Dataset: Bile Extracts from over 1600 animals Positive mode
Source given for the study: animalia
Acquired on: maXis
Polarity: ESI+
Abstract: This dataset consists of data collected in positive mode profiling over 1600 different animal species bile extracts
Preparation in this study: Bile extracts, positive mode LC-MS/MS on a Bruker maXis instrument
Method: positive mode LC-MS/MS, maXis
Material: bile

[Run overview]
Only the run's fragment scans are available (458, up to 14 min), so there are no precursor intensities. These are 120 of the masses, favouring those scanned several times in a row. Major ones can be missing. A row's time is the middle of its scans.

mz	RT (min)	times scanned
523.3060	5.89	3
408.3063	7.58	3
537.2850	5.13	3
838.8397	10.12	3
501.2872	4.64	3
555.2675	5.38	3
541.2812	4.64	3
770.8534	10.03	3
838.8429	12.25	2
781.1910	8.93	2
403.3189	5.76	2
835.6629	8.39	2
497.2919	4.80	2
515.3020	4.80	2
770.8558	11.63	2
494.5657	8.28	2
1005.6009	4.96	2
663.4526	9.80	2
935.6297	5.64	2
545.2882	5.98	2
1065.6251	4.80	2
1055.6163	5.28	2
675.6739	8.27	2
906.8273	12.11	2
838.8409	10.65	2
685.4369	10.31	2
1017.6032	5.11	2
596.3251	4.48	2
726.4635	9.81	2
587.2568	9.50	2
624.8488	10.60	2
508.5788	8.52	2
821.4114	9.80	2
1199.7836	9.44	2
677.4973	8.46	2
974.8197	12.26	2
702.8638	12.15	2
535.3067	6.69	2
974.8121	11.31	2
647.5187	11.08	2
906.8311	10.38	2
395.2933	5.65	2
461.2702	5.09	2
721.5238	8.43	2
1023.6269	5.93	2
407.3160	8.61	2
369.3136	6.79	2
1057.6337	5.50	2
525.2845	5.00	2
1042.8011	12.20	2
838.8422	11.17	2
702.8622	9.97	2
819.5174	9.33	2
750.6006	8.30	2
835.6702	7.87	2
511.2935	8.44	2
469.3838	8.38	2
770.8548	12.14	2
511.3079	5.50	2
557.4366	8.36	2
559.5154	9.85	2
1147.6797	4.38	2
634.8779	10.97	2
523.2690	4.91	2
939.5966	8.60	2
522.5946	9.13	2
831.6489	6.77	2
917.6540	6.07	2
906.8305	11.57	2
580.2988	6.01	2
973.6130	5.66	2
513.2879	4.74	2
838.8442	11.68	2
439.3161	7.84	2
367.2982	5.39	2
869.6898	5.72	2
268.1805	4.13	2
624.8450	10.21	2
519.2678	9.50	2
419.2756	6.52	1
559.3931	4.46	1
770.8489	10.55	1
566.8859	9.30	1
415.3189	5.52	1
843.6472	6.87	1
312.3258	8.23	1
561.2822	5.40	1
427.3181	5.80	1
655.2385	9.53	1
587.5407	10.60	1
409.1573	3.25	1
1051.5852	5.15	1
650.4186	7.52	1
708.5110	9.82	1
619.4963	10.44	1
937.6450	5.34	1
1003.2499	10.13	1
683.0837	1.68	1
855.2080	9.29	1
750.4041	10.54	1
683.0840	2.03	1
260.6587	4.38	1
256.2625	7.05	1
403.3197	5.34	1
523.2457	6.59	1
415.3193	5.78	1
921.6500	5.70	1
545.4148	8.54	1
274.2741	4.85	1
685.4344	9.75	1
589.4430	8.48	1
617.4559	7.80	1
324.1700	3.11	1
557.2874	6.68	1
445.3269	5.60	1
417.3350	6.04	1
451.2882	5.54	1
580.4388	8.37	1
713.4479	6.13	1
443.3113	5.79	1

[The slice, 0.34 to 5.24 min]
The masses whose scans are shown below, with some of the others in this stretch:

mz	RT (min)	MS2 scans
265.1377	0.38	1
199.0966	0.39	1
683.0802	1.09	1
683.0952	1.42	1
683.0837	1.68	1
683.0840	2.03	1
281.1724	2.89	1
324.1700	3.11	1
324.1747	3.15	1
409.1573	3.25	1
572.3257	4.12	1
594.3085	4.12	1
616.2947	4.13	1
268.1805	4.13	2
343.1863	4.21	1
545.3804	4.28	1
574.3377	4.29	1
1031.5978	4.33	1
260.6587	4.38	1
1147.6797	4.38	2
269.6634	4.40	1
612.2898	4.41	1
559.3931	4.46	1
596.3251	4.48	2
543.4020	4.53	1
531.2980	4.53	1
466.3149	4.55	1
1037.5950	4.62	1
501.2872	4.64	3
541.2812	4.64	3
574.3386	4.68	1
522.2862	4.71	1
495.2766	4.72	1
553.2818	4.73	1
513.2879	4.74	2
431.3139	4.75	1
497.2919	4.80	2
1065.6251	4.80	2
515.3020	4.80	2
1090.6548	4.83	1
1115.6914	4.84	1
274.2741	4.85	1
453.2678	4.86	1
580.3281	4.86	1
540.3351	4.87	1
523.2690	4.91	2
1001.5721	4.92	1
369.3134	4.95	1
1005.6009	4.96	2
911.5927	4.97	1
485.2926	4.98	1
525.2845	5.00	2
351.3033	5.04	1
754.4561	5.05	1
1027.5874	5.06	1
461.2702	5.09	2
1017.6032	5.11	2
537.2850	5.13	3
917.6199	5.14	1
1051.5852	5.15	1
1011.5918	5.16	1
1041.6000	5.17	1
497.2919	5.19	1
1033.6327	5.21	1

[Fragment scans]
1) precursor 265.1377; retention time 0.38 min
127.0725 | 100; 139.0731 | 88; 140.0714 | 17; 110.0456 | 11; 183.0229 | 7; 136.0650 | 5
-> [M+H]+ of C7H12N12, probably Nc1nc(N)nc(NCNc2nc(N)nc(N)n2)n1.
Ranked candidates for C7H12N12 [M+H]+:
- 71% Nc1nc(N)nc(NCNc2nc(N)nc(N)n2)n1
- 29% not listed

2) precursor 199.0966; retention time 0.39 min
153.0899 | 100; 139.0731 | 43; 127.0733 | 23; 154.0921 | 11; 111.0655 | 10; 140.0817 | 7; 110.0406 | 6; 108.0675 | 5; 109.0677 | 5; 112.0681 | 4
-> Tentative composition C10H15O4+.
Assigned peaks:
- 153.0899 C9H13O2+

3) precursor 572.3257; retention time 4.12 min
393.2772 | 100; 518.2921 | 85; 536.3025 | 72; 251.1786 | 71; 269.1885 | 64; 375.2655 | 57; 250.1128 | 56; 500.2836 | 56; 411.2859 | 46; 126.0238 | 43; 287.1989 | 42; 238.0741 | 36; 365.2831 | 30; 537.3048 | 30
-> The ion is C29H50NO8S+.
Assigned peaks:
- 536.3025 C29H46NO6S+
- 518.2921 C29H44NO5S+
- 500.2836 C29H42NO4S+
- 411.2859 C27H39O3+
- 393.2772 C27H37O2+
- 375.2655 C27H35O+
- 287.1989 C19H27O2+
- 269.1885 C19H25O+
- 251.1786 C19H23+
- 250.1128 C10H20NO4S+
- 238.0741 C8H16NO5S+

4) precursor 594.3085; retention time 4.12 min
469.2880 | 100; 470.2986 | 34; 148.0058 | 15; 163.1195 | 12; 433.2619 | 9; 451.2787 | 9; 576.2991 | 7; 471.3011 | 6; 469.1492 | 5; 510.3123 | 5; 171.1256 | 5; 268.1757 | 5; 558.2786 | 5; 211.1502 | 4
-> C29H49NNaO8S+; most likely C29H49NO8S as [M+Na]+. No structure assigned.
Assigned peaks:
- 576.2991 C29H47NNaO7S+
- 469.2880 C27H42NaO5+
- 268.1757 C11H26NO6+
- 148.0058 C4H6NO3S+

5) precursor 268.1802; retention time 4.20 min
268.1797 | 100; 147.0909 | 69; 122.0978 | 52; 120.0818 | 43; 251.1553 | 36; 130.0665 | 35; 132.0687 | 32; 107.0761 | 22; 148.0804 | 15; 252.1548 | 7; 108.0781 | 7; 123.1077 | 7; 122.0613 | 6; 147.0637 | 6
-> C17H22N3+; most likely C17H21N3 as [M+H]+. No structure assigned. A better scan would help confirm this.
Assigned peaks:
- 268.1797 precursor
- 251.1553 C17H19N2+
- 147.0909 C9H11N2+
- 122.0978 C8H12N+
- 120.0818 C8H10N+

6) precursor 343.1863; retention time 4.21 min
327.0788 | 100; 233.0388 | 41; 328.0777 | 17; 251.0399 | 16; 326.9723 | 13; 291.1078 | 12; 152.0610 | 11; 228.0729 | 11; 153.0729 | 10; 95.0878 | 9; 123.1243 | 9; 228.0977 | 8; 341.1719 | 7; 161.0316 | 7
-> The ion is C19H28NaO4+. Another ion of the same compound would help confirm this. Some main peaks are unassigned, so the spectrum may be mixed.

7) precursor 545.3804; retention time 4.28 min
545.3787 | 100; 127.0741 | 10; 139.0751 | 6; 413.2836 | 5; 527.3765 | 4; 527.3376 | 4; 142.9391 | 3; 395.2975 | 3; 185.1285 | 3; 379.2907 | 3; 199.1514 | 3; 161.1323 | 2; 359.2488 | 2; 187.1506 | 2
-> Small ions: 161.1323 C12H17+.

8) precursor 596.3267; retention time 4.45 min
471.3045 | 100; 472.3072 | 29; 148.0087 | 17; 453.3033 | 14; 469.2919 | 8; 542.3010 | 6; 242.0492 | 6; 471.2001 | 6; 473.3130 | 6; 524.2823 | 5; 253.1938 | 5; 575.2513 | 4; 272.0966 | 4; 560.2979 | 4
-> C29H51NNaO8S+; most likely C29H51NO8S as [M+Na]+. No structure assigned. Likely class: Steroids and steroid derivatives.
Ranked candidates for C29H51NO8S [M+Na]+:
- 7% CC(CCC(O)C(C)C1C(O)CC2C3C(O)CC4CC(O)CCC4(C)C3CCC21C)C(=O)NCCS(=O)(=O)O (in silico)
- 4% CC(CCC(O)C(C)C1CCC2C3C(O)CC4CC(O)CCC4(C)C3CC(O)C12C)C(=O)NCCS(=O)(=O)O (in silico)
- 4% CC(CCCC(C)C1CC(O)C2C3CC(O)C4(O)CC(O)CCC4(C)C3CCC12C)C(=O)NCCS(=O)(=O)O
- 85% not listed
Assigned peaks:
- 471.3045 C27H44NaO5+
- 272.0966 C12H18NO4S+
- 242.0492 C10H12NO4S+

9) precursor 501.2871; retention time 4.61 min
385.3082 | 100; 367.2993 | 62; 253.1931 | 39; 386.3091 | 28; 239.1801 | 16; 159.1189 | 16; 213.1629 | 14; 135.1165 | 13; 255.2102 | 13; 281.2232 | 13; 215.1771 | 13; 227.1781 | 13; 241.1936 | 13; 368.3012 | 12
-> C26H46O8S, [M+H-H2O]+, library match (level 2). SMILES CC(CCC(CCO)OS(=O)(=O)O)C1CCC2C3C(O)CC4CC(O)CCC4(C)C3CC(O)C12C.
Assigned peaks:
- 367.2993 C23H43OS+
- 255.2102 C19H27+
- 253.1931 C19H25+
- 241.1936 C18H25+
- 227.1781 C17H23+
- 215.1771 C16H23+
- 213.1629 C16H21+
- 159.1189 C9H19S+
- 135.1165 C10H15+

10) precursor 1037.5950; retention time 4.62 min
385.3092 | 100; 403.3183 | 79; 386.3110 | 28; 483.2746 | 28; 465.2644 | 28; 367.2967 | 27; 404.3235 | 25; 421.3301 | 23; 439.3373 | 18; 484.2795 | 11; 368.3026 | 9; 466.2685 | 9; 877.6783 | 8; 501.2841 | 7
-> Appears at about the same time as scan 9, and the two masses fit one molecule, C26H46O8S, as [M+H-H2O]+ there and [2M+H]+ here. That would make the ion C52H93O16S2+.
Assigned peaks:
- 403.3183 C26H43O3+
- 367.2967 C26H39O+

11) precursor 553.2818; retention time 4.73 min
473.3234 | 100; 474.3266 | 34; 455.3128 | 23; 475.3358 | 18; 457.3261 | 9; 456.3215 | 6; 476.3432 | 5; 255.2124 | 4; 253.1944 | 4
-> C27H46NaO8S+; most likely C27H46O8S as [M+Na]+. No structure assigned.
Assigned peaks:
- 473.3234 C27H46NaO5+
- 457.3261 C27H46NaO4+
- 455.3128 C27H44NaO4+

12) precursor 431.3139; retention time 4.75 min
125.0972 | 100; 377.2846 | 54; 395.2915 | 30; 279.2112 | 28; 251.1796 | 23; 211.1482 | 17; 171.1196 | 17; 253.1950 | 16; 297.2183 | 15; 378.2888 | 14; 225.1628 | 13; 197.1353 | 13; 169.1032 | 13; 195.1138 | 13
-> The ion is C27H43O4+.
Assigned peaks:
- 395.2915 C27H39O2+
- 377.2846 C27H37O+
- 297.2183 C21H29O+
- 253.1950 C19H25+
- 225.1628 C17H21+
- 211.1482 C16H19+
- 125.0972 C8H13O+

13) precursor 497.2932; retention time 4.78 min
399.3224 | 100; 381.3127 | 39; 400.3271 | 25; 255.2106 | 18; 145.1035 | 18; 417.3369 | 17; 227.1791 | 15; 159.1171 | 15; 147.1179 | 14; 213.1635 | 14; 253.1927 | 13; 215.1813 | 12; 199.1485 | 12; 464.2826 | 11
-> The ion is C27H45O6S+.
Assigned peaks:
- 417.3369 C27H45O3+
- 399.3224 C27H43O2+
- 255.2106 C19H27+
- 253.1927 C19H25+
- 227.1791 C17H23+
- 215.1813 C13H27S+
- 213.1635 C16H21+
- 199.1485 C15H19+
- 159.1171 C12H15+
- 147.1179 C11H15+
- 145.1035 C8H17S+

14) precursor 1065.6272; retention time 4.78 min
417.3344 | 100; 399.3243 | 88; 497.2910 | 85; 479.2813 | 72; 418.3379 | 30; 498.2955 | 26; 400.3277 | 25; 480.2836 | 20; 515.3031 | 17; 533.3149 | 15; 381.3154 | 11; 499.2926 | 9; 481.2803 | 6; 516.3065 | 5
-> The ion is C54H97O16S2+.
Ranked candidates for C27H48O8S [2M+H]+:
- 24% 5b-Cyprinol sulfate, CC(CCCC(CO)COS(=O)(=O)O)C1CCC2C3C(O)CC4CC(O)CCC4(C)C3CC(O)C12C
- 7% CC(CCCC(CO)COS(=O)(=O)O)C1CCC2C3C(O)CC4CC(O)CCC4(C)C3C(O)CC12C
- 3% CC(CCCC(C)(O)COS(=O)(=O)O)C1CCC2C3C(O)CC4CC(O)CCC4(C)C3CC(O)C12C
- 66% not listed
Assigned peaks:
- 417.3344 C27H45O3+
- 399.3243 C27H43O2+

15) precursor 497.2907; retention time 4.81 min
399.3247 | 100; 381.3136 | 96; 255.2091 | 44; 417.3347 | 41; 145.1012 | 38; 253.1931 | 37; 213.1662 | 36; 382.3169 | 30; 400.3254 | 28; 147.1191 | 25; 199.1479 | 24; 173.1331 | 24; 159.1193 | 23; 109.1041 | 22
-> The ion is C27H45O6S+.
Assigned peaks:
- 417.3347 C27H45O3+
- 399.3247 C27H43O2+
- 255.2091 C19H27+
- 253.1931 C19H25+
- 213.1662 C13H25S+
- 199.1479 C15H19+
- 173.1331 C13H17+
- 159.1193 C9H19S+
- 147.1191 C8H19S+
- 145.1012 C11H13+

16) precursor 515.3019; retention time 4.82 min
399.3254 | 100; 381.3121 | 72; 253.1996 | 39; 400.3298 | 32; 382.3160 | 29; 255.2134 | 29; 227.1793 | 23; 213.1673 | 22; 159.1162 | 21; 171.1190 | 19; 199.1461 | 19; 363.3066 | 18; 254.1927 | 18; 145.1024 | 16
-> The ion is C27H47O7S+.
Assigned peaks:
- 399.3254 C24H47O2S+
- 255.2134 C16H31S+
- 253.1996 C16H29S+
- 227.1793 C17H23+
- 213.1673 C13H25S+
- 199.1461 C15H19+
- 171.1190 C10H19S+
- 159.1162 C12H15+
- 145.1024 C11H13+

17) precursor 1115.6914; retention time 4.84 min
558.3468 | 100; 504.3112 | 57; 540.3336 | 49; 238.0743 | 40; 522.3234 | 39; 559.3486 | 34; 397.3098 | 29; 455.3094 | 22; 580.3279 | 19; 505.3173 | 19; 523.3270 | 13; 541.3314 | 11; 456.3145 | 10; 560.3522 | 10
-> Tentative composition C58H103N2O14S2+. Some main peaks are unassigned, so the spectrum may be mixed.

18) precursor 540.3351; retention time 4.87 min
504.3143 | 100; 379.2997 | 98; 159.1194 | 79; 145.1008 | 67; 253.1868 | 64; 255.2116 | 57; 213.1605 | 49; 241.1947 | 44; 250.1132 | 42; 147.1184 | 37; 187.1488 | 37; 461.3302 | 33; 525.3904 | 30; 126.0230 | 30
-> The ion is C29H50NO6S+. Likely class: Steroids and steroid derivatives.
Ranked candidates for C29H51NO7S [M+H-H2O]+:
- 26% CC(CCCC(C)C1CCC2C3C(O)CC4CC(O)CCC4(C)C3CC(O)C12C)C(=O)NCCS(=O)(=O)O
- 74% not listed
Assigned peaks:
- 504.3143 C29H46NO4S+
- 241.1947 C18H25+
- 187.1488 C14H19+
- 159.1194 C9H19S+
- 145.1008 C11H13+
- 126.0230 C2H8NO3S+

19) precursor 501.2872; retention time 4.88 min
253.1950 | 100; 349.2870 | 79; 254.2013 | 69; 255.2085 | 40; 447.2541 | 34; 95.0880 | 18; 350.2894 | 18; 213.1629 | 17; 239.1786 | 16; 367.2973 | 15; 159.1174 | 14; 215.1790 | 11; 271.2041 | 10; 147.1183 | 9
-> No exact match. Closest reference: a known compound, CC(CCC(O)CCO)C1CCC2C3C(O)CC4CC(O)CCC4(C)C3CC(O)C12C ([M+H-H2O]+ 421.3312), shifted by +79.9568 (+O3S). Ion formula C26H45O7S+. The formula is firmer than the structure.
Assigned peaks:
- 447.2541 C26H39O4S+
- 271.2041 C19H27O+
- 255.2085 C19H27+
- 253.1950 C19H25+
- 239.1786 C18H23+
- 215.1790 C16H23+
- 213.1629 C16H21+
- 159.1174 C12H15+

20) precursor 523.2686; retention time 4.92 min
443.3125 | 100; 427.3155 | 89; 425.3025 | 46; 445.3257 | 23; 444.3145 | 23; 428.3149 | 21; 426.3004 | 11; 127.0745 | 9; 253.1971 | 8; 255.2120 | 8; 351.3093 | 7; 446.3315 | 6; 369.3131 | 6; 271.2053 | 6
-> Tentative composition C26H44NaO7S+.
Ranked candidates for C26H44O7S [M+Na]+:
- 14% C=CC(CCC(C)C1CCC2C3C(O)CC4CC(O)CCC4(C)C3CC(O)C12C)OS(=O)(=O)O (in silico)
- 86% not listed
Assigned peaks:
- 443.3125 C26H44NaO4+
- 427.3155 C26H44NaO3+
- 425.3025 C26H42NaO3+
- 369.3131 C24H42NaO+
- 351.3093 C23H43S+
- 127.0745 C7H11O2+

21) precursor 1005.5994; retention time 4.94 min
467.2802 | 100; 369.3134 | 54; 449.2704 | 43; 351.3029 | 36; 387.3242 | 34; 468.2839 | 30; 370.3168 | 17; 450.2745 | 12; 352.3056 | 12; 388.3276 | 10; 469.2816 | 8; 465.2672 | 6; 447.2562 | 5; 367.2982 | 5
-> Tentative composition C52H93O14S2+. Another ion of the same compound would help confirm this.
Assigned peaks:
- 387.3242 C26H43O2+
- 369.3134 C26H41O+
- 367.2982 C26H39O+
- 351.3029 C26H39+

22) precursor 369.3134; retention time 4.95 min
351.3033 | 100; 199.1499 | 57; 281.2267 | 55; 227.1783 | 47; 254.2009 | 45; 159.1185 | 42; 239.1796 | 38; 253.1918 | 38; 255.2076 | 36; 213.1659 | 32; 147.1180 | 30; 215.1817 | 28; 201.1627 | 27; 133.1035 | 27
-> Precursor loses H2O to 351.3033.

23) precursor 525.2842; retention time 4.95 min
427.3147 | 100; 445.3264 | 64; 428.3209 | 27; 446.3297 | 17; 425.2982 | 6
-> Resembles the [M+Na]+ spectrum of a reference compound (CC(CCC(CCO)OS(=O)(=O)O)C1CCC2C3C(O)CC4CC(O)CCC4(C)C3CC(O)C12C, m/z 541.2806); the precursor differs by -O. Formula C26H46O7S, [M+Na]+. Reads as one oxygen fewer (a deoxy form). Treat the relationship as a lead only.
Assigned peaks:
- 445.3264 C26H46NaO4+
- 427.3147 C26H44NaO3+

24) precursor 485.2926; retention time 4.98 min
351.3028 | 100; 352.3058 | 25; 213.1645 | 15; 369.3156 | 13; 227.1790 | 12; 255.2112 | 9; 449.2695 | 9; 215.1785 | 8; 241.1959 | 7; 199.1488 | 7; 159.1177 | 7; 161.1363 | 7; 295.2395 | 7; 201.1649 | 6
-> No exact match. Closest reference: a known compound, CC(CCC(CCO)OS(=O)(=O)O)C1CCC2C3C(O)CC4CC(O)CCC4(C)C3CC(O)C12C ([M+H-H2O]+ 501.2881), shifted by -15.9949 (-O). Ion formula C26H45O6S+. The scaffold is a hypothesis.
Assigned peaks:
- 369.3156 C23H45OS+
- 255.2112 C19H27+
- 227.1790 C17H23+
- 215.1785 C16H23+
- 213.1645 C16H21+
- 199.1488 C15H19+
- 161.1363 C9H21S+
- 159.1177 C12H15+

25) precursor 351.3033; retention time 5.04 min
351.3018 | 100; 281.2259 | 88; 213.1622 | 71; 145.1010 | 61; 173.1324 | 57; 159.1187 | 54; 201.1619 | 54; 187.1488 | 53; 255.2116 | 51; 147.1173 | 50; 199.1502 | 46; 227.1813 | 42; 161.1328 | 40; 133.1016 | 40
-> The ion is C26H39+.
Assigned peaks:
- 351.3018 precursor
- 281.2259 C21H29+
- 255.2116 C19H27+
- 227.1813 C17H23+
- 213.1622 C16H21+
- 201.1619 C15H21+
- 187.1488 C14H19+
- 173.1324 C13H17+
- 161.1328 C12H17+
- 147.1173 C11H15+
- 145.1010 C11H13+
- 133.1016 C10H13+

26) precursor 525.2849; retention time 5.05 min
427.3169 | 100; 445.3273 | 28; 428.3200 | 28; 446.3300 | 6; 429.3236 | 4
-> C26H46NaO7S+; most likely C26H46O7S as [M+Na]+. No structure assigned.
Assigned peaks:
- 445.3273 C26H46NaO4+
- 427.3169 C26H44NaO3+

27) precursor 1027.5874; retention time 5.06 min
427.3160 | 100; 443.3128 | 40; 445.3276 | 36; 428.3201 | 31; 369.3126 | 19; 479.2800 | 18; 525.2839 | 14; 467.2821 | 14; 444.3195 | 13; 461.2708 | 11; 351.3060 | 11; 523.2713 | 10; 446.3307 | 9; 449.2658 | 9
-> Elutes with scan 23, and together they fit one molecule, C26H46O7S, as [M+Na]+ there and [2M+Na]+ here. That would make the ion C52H92NaO14S2+.

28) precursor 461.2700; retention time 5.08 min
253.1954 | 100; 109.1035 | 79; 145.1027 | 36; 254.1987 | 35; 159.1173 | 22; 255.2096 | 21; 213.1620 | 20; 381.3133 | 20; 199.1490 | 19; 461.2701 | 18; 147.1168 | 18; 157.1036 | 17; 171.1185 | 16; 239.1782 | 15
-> Tentative composition C23H42O7P+. May be an in-source fragment.

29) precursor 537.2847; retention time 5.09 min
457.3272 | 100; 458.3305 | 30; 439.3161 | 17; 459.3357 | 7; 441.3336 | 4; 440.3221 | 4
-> C27H46NaO7S+; most likely C27H46O7S as [M+Na]+. No structure assigned. Likely class: Steroids and steroid derivatives.
Assigned peaks:
- 457.3272 C27H46NaO4+
- 441.3336 C27H46NaO3+
- 439.3161 C27H44NaO3+

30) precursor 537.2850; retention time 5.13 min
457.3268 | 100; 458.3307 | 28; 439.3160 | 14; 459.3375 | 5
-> C27H46NaO7S+; most likely C27H46O7S as [M+Na]+. No structure assigned.
Assigned peaks:
- 457.3268 C27H46NaO4+
- 439.3160 C27H44NaO3+

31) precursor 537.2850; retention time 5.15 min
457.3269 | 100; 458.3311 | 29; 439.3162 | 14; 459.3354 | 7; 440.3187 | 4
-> C27H46NaO7S+; most likely C27H46O7S as [M+Na]+. No structure assigned.
Assigned peaks:
- 457.3269 C27H46NaO4+
- 439.3162 C27H44NaO3+

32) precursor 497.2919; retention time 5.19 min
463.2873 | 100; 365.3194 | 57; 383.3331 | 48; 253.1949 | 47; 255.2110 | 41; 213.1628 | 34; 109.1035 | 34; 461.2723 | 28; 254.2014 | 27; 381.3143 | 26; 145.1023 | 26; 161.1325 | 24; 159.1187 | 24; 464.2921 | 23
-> The ion is C27H45O6S+.
Assigned peaks:
- 461.2723 C27H41O4S+
- 381.3143 C24H45OS+
- 255.2110 C19H27+
- 253.1949 C19H25+
- 213.1628 C16H21+
- 161.1325 C12H17+
- 159.1187 C9H19S+
- 145.1023 C11H13+

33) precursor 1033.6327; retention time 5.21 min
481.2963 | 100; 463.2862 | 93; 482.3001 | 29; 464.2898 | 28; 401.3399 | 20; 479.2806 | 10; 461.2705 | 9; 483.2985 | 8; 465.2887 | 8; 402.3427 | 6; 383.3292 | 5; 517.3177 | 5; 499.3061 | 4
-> Tentative composition C54H97O14S2+.
Assigned peaks:
- 401.3399 C27H45O2+
- 383.3292 C27H43O+

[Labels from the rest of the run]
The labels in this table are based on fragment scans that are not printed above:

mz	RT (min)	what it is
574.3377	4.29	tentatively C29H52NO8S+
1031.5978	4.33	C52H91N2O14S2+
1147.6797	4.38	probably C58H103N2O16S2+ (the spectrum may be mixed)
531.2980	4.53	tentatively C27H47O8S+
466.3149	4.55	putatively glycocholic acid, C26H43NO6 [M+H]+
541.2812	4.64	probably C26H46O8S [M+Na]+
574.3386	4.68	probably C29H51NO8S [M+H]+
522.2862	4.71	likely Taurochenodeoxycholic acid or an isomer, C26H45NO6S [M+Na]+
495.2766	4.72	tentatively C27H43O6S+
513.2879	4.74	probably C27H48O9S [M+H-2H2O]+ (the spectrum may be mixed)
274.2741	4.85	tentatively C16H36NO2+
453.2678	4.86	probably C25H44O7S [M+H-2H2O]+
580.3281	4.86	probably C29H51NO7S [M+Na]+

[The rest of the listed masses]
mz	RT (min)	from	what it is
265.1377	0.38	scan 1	likely Nc1nc(N)nc(NCNc2nc(N)nc(N)n2)n1, C7H12N12 [M+H]+, usually a lab contaminant
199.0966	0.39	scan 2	tentatively C10H15O4+
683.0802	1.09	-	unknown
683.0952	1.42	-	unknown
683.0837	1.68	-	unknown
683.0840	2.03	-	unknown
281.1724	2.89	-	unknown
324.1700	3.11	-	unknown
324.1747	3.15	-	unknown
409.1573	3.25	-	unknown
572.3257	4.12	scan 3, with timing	probably [M+H]+ of the molecule that gives 594.3085 (C29H49NO8S)
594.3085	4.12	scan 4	probably C29H49NO8S [M+Na]+
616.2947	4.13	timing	probably [M+2Na-H]+ of the molecule that gives 594.3085 (C29H49NO8S)
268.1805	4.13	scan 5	probably C17H21N3 [M+H]+
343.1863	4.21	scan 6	probably C19H28NaO4+ (the spectrum may be mixed)
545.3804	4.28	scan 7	unknown
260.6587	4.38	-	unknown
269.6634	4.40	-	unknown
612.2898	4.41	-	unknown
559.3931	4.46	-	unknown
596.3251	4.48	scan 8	probably C29H51NO8S [M+Na]+
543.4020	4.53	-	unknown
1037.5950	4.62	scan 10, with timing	probably [2M+H]+ of the molecule that gives 501.2872 (C26H46O8S)
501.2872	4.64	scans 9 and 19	putatively CC(CCC(CCO)OS(=O)(=O)O)C1CCC2C3C(O)CC4CC(O)CCC4(C)C3CC(O)C12C, C26H46O8S [M+H-H2O]+
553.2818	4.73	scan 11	probably C27H46O8S [M+Na]+
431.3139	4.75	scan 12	C27H43O4+
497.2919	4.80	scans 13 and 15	C27H45O6S+
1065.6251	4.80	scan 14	C54H97O16S2+
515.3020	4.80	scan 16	C27H47O7S+
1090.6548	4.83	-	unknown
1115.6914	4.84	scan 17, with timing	probably [2M+H]+ of the molecule that gives 580.3281 (C29H51NO7S)
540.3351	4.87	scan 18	C29H50NO6S+
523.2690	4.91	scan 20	tentatively C26H44NaO7S+
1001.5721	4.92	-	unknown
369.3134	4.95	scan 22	unknown
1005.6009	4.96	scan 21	tentatively C52H93O14S2+
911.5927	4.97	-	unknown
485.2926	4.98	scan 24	C26H45O6S+
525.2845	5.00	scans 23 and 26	probably C26H46O7S [M+Na]+
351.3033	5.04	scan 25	C26H39+
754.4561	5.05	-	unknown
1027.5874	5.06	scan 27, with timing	probably [2M+Na]+ of the molecule that gives 525.2845 (C26H46O7S)
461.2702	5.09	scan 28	tentatively C23H42O7P+
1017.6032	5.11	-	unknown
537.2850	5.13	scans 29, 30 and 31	probably C27H46O7S [M+Na]+
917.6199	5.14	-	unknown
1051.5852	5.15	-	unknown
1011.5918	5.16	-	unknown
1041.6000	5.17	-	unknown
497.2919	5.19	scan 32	C27H45O6S+
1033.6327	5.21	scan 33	tentatively C54H97O14S2+

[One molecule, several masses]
- At 4.12 min, 3 masses probably come from one molecule, C29H49NO8S: 594.3085 [M+Na]+, 572.3257 [M+H]+ and 616.2947 [M+2Na-H]+.
- At 4.64 min, 2 masses probably come from one molecule, putatively CC(CCC(CCO)OS(=O)(=O)O)C1CCC2C3C(O)CC4CC(O)CCC4(C)C3CC(O)C12C (C26H46O8S): 501.2872 [M+H-H2O]+ and 1037.5950 [2M+H]+.
- At 4.86 min, 2 masses probably come from one molecule, C29H51NO7S: 580.3281 [M+Na]+ and 1115.6914 [2M+H]+.
- At 5.00 min, 2 masses probably come from one molecule, C26H46O7S: 525.2845 [M+Na]+ and 1027.5874 [2M+Na]+.